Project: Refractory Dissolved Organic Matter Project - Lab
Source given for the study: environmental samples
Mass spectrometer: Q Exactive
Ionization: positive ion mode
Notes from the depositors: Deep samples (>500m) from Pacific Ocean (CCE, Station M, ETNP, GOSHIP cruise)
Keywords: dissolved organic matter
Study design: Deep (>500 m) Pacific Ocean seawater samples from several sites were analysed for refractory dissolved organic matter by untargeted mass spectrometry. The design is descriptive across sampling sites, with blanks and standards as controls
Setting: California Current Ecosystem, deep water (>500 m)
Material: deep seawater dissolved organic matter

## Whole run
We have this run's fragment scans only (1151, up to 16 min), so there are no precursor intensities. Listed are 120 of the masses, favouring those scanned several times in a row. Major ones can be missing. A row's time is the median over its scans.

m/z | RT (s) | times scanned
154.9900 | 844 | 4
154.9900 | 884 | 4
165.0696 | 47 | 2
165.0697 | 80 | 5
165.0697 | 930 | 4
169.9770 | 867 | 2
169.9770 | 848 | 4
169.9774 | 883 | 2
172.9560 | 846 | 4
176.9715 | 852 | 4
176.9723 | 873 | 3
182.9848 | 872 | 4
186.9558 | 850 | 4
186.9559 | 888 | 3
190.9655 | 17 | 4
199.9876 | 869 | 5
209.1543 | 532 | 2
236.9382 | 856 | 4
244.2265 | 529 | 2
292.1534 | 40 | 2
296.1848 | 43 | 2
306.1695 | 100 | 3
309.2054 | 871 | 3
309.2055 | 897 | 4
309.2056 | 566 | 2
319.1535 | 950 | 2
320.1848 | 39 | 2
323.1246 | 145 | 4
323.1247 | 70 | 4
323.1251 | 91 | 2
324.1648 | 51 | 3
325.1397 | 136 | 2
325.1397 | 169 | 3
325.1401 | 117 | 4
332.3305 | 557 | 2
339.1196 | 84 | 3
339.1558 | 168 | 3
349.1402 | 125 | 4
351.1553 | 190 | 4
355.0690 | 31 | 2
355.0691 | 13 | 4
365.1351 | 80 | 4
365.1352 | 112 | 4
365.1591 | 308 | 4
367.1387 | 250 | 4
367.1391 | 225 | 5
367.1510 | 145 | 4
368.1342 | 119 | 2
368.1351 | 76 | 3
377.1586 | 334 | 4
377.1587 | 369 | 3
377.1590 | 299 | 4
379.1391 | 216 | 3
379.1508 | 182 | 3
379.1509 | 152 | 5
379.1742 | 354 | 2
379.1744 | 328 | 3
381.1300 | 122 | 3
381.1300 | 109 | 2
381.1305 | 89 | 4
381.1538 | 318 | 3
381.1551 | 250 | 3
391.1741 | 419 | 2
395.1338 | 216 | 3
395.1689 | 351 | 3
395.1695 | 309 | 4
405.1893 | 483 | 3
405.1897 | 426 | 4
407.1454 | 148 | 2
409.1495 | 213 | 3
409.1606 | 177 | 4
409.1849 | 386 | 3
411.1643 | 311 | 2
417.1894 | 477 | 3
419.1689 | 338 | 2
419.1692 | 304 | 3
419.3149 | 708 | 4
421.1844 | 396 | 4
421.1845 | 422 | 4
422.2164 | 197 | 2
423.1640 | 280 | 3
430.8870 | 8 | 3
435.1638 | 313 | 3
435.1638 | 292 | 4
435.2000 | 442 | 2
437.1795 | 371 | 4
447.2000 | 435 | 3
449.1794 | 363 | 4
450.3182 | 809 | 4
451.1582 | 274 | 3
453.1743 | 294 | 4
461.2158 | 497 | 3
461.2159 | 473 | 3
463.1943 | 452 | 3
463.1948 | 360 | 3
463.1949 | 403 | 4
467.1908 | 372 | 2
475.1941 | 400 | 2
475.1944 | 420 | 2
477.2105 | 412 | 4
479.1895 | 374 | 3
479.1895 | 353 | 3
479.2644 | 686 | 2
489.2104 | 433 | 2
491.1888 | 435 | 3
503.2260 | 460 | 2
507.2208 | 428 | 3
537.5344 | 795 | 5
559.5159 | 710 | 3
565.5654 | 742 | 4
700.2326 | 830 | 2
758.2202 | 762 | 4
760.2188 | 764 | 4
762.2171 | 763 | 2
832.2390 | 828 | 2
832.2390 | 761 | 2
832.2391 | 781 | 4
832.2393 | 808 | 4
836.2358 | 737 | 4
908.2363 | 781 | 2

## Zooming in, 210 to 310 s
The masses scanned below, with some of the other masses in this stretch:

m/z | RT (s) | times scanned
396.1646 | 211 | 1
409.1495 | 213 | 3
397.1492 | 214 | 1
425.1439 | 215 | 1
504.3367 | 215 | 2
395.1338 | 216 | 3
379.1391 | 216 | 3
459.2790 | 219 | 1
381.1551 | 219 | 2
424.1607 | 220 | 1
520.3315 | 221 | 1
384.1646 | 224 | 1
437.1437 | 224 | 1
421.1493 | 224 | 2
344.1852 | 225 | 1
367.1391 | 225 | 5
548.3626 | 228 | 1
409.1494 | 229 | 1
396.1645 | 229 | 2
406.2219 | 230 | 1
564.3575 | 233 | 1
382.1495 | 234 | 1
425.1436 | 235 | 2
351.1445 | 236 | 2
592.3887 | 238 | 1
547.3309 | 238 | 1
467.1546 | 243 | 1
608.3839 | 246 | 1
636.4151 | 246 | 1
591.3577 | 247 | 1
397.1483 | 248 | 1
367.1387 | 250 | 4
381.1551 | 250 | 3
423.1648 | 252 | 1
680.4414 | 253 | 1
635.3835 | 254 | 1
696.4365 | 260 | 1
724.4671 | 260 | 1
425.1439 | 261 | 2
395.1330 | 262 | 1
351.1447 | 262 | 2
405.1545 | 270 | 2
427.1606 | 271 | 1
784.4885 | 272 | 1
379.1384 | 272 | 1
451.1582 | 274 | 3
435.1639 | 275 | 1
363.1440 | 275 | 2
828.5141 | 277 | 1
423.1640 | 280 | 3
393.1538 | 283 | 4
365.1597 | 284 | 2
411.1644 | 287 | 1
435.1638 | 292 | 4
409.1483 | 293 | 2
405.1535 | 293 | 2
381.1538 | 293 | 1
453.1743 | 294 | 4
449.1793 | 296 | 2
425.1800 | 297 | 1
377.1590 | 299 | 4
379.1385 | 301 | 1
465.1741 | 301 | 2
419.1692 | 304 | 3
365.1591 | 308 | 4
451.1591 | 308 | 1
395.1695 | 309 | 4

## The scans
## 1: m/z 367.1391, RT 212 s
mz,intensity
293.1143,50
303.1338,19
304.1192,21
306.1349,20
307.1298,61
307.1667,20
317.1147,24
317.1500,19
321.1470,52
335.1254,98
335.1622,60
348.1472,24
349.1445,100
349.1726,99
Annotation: Likely metal adduct ion.

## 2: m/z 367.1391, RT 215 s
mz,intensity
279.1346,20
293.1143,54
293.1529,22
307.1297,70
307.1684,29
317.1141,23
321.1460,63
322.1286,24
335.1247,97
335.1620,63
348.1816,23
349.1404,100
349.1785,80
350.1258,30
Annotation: Likely metal adduct ion.

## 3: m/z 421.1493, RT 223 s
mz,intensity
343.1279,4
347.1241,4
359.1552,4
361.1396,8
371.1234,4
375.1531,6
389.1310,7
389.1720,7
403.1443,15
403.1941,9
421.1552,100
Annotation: Ion formula probably C21H25O9+. This scan alone may not settle the call.

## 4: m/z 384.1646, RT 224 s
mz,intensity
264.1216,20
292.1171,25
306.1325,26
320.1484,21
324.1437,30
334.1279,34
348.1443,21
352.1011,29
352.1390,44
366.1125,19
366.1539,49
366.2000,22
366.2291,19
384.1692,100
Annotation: Ion formula probably C18H26NO8+.

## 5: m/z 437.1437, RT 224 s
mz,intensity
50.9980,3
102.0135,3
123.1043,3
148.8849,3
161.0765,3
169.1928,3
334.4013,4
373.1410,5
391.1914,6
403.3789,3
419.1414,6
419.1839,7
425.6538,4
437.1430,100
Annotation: Ion formula probably C21H25O10+. This scan alone may not settle the call.

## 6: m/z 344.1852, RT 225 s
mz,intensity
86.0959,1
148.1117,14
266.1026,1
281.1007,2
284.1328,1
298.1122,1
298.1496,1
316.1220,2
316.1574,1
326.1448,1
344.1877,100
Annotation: Candidate ion formulas, none certain: C20H26NO4+, score 0.65. Small ions: 148.1117 C10H14N+, 86.0959 C5H12N+.

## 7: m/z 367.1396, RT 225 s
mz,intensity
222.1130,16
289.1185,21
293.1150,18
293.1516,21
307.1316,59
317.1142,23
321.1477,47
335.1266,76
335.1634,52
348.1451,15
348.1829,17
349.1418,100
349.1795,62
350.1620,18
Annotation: Likely metal adduct ion.

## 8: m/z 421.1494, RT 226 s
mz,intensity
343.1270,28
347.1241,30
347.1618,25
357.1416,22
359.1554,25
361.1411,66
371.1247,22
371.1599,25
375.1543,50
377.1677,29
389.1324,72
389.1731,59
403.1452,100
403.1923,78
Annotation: Ion formula probably C21H25O9+. This scan alone may not settle the call.

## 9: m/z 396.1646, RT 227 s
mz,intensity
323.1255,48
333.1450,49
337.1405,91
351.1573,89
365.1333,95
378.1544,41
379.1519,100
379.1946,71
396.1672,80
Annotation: Ion formula probably C19H26NO8+. Another ion of the same compound would help confirm this.

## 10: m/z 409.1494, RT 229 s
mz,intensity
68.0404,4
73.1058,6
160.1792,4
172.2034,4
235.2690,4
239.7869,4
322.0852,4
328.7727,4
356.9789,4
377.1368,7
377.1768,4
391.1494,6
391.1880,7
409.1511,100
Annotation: Composition C20H25O9+; not identified further. This scan alone may not settle the call.

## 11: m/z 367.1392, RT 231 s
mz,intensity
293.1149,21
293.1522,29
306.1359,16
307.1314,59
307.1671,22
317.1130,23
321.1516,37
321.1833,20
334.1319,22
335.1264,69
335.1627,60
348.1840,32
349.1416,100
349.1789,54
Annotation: Likely metal adduct ion.

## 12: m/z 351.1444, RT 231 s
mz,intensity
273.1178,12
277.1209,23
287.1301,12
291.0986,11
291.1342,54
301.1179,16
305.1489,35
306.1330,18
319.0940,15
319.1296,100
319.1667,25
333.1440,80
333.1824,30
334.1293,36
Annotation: Ion formula probably C18H23O7+. This scan alone may not settle the call.

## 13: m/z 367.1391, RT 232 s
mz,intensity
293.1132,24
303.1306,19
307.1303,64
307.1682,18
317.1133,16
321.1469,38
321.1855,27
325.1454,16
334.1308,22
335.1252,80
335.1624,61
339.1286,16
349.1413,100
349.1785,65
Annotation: Likely metal adduct ion.

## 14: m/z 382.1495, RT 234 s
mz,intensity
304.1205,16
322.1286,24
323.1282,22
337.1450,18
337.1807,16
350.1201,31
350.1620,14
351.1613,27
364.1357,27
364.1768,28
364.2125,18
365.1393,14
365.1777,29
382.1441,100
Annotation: Losses from the precursor: C2H4O2 to 322.1286.

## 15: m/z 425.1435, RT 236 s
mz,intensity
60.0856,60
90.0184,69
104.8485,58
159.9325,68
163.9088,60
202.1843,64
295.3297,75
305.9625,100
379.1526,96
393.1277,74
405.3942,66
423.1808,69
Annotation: Ion formula probably C20H25O10+. This scan alone may not settle the call.

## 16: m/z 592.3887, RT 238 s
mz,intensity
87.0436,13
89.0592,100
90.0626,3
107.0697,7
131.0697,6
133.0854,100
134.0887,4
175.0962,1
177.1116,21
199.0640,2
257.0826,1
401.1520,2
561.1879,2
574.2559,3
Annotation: Likely formula C26H54O13 ([M+NH4]+, ion C26H58NO13+). Class: Organooxygen compounds.
Possible structures for C26H54O13 [M+NH4]+ (probability): CCOCCOCCOCCOCCOCCOCCOCCOCCOCCOCCOCCOCCO, p=43%; OCCOCCOCCOCCOCCOCCCCOCCOCCOCCOCCOCCOCCO, p=5%; other, p=52%

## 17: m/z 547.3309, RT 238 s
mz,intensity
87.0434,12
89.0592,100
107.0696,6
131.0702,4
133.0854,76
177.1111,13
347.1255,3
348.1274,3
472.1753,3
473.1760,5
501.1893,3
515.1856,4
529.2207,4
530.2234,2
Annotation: [M+H]+ of C24H50O13, probably dodecaethylene glycol, OCCOCCOCCOCCOCCOCCOCCOCCOCCOCCOCCOCCO.
Possible structures for C24H50O13 [M+H]+ (probability): dodecaethylene glycol, OCCOCCOCCOCCOCCOCCOCCOCCOCCOCCOCCOCCO, p=81%; other, p=19%

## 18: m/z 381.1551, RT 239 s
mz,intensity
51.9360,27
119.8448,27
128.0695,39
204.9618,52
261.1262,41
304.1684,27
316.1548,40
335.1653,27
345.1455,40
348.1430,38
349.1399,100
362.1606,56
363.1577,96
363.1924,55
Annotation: Ion formula probably C19H25O8+. This scan alone may not settle the call.

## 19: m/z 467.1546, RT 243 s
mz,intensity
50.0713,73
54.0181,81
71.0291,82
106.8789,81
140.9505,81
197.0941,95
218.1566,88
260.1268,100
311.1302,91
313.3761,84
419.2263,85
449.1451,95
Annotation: Ion formula probably C22H27O11+. This scan alone may not settle the call.

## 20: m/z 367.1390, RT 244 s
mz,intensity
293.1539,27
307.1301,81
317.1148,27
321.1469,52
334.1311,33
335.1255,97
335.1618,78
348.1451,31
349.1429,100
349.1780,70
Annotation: Likely metal adduct ion.

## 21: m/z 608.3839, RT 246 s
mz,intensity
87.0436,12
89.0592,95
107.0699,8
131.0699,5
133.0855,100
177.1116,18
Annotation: [M+NH4]+ of C26H54O14: HO-PEG13-OH, OCCOCCOCCOCCOCCOCCOCCOCCOCCOCCOCCOCCOCCO.
Possible structures for C26H54O14 [M+NH4]+ (probability): HO-PEG13-OH, OCCOCCOCCOCCOCCOCCOCCOCCOCCOCCOCCOCCOCCO, p=97%; other, p=3%

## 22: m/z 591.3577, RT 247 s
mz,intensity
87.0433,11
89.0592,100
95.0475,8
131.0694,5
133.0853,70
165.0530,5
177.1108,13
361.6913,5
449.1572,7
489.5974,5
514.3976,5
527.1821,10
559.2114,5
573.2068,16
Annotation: Comes out with scan 21, and the two masses fit one molecule, C26H54O14, as [M+NH4]+ there and [M+H]+ here. [M+H]+ of C26H54O14; best candidate, uncertain: HO-PEG13-OH, OCCOCCOCCOCCOCCOCCOCCOCCOCCOCCOCCOCCOCCO. Another ion of the same compound would help confirm this.

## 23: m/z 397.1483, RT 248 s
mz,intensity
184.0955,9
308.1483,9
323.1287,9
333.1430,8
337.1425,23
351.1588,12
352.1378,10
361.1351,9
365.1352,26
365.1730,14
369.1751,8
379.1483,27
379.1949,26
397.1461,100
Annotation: Ion formula probably C19H25O9+. Another ion of the same compound would help confirm this.

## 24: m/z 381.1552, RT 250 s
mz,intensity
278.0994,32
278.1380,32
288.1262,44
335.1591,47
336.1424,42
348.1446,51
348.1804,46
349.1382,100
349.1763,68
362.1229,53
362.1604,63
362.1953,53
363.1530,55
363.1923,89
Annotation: Ion formula probably C19H25O8+. This scan alone may not settle the call.

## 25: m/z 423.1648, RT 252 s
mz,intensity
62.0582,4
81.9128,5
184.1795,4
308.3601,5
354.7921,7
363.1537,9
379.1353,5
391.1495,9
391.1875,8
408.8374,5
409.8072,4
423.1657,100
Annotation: Ion formula probably C21H27O9+. This scan alone may not settle the call.

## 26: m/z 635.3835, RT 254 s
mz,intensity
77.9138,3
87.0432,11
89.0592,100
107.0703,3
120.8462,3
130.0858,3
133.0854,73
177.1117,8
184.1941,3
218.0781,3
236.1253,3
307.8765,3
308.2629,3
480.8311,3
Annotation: [M+H]+ of C28H58O15, probably HO-PEG14-OH, OCCOCCOCCOCCOCCOCCOCCOCCOCCOCCOCCOCCOCCOCCO. Class: Organooxygen compounds.
Possible structures for C28H58O15 [M+H]+ (probability): HO-PEG14-OH, OCCOCCOCCOCCOCCOCCOCCOCCOCCOCCOCCOCCOCCOCCO, p=81%; other, p=19%

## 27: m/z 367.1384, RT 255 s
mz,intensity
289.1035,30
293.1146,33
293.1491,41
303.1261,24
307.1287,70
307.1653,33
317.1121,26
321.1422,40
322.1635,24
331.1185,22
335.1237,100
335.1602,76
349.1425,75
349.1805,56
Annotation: Likely metal adduct ion.

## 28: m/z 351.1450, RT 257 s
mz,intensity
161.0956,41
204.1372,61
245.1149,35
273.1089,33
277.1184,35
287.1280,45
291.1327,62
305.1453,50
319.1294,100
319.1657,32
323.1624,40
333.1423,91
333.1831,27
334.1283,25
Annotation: Losses from the precursor: CH2O2 + H2O to 287.1280.

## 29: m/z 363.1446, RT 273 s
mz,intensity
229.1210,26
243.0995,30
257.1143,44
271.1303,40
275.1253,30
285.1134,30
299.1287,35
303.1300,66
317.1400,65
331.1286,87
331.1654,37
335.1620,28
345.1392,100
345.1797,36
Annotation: Ion formula probably C19H23O7+. Another ion of the same compound would help confirm this.

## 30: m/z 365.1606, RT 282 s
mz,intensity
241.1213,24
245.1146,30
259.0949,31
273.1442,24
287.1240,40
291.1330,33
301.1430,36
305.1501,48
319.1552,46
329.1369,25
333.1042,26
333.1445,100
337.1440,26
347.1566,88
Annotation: Likely metal adduct ion. This scan alone may not settle the call.

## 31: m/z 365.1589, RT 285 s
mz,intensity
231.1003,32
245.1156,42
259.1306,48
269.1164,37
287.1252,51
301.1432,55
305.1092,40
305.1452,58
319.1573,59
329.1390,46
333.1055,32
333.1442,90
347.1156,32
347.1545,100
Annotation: Composition C19H25O7+; not identified further. This scan alone may not settle the call.

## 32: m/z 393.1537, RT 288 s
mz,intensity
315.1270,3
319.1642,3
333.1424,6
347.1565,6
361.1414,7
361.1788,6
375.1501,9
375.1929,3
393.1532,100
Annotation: Ion formula probably C20H25O8+. This scan alone may not settle the call.

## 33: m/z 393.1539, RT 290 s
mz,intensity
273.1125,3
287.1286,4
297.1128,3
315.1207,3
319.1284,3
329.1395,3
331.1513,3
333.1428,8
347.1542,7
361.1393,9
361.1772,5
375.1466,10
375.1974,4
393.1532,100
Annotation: Composition C20H25O8+; not identified further. This scan alone may not settle the call.

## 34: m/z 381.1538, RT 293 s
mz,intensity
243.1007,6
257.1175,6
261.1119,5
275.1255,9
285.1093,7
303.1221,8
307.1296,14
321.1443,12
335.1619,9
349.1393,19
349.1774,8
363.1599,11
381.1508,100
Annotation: Composition C19H25O8+; not identified further. This scan alone may not settle the call.

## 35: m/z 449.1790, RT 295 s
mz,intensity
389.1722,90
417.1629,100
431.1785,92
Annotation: Ion formula probably C23H29O9+. This scan alone may not settle the call.

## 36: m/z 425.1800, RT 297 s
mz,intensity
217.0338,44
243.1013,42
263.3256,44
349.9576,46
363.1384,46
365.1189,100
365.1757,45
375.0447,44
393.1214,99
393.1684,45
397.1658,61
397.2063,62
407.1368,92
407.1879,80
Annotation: Ion formula probably C21H29O9+. This scan alone may not settle the call.

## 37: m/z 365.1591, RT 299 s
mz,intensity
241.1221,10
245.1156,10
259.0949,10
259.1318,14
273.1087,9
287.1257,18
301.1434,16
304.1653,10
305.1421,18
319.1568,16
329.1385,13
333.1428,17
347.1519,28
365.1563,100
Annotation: Likely formula C19H24O7 ([M+H]+, ion C19H25O7+).

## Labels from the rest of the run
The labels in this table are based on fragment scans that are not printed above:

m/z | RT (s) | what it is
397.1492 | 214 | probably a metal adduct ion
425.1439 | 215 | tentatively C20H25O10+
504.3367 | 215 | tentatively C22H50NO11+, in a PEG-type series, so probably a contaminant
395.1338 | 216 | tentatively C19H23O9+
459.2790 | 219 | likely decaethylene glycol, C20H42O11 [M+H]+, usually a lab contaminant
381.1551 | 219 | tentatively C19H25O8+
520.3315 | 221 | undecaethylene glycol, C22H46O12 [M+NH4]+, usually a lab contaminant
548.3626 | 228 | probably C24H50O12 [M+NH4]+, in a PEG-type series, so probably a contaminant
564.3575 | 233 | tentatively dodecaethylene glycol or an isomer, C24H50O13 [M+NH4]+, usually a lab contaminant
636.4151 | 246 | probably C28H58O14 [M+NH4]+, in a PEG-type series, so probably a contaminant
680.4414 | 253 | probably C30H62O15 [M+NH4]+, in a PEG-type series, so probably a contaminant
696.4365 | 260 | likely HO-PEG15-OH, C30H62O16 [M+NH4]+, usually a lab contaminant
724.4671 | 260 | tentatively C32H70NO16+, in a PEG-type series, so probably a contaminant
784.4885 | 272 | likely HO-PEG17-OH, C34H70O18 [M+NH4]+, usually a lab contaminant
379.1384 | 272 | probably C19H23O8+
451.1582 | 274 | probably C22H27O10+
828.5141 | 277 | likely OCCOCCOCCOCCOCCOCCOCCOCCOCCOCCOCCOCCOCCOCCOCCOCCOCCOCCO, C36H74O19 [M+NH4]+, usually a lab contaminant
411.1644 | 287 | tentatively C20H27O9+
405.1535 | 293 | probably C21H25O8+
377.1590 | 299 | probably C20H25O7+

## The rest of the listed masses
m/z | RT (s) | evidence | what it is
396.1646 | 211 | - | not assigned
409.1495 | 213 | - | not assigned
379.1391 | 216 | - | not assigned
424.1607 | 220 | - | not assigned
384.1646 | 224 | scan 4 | tentatively C18H26NO8+
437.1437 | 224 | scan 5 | tentatively C21H25O10+
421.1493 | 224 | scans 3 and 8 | tentatively C21H25O9+
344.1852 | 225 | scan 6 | not assigned
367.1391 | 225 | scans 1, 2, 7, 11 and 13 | probably a metal adduct ion
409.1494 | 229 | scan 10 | probably C20H25O9+
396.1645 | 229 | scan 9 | tentatively C19H26NO8+
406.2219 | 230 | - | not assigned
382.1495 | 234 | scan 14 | not assigned
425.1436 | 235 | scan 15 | tentatively C20H25O10+
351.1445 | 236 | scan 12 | tentatively C18H23O7+
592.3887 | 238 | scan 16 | probably C26H54O13 [M+NH4]+, in a PEG-type series, so probably a contaminant
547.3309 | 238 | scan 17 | likely dodecaethylene glycol, C24H50O13 [M+H]+, usually a lab contaminant
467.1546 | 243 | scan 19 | tentatively C22H27O11+
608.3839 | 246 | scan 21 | HO-PEG13-OH, C26H54O14 [M+NH4]+, usually a lab contaminant
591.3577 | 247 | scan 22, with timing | probably [M+H]+ of the molecule that gives 608.3839 (HO-PEG13-OH), usually a lab contaminant
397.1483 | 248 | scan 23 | tentatively C19H25O9+
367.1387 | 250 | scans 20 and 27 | probably a metal adduct ion
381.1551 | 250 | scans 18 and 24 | tentatively C19H25O8+
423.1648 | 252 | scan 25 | tentatively C21H27O9+
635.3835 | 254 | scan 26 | likely HO-PEG14-OH, C28H58O15 [M+H]+, usually a lab contaminant
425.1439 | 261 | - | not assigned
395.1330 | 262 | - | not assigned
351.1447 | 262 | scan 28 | not assigned
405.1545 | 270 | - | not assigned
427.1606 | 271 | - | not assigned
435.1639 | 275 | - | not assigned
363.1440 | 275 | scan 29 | tentatively C19H23O7+
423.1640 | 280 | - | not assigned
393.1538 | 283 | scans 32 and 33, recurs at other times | tentatively C20H25O8+ (perhaps background, or a peak's tail)
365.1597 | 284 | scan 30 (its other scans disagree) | probably a metal adduct ion
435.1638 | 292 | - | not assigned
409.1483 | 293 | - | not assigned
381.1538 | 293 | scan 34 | probably C19H25O8+
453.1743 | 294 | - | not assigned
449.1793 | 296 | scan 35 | tentatively C23H29O9+
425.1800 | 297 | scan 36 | tentatively C21H29O9+
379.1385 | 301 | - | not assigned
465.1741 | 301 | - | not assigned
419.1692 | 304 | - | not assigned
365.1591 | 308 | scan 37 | probably C19H24O7 [M+H]+
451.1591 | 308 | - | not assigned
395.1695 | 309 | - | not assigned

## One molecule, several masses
- At 246 s, 2 masses probably come from one molecule, HO-PEG13-OH (C26H54O14), usually a lab contaminant: 608.3839 [M+NH4]+ and 591.3577 [M+H]+.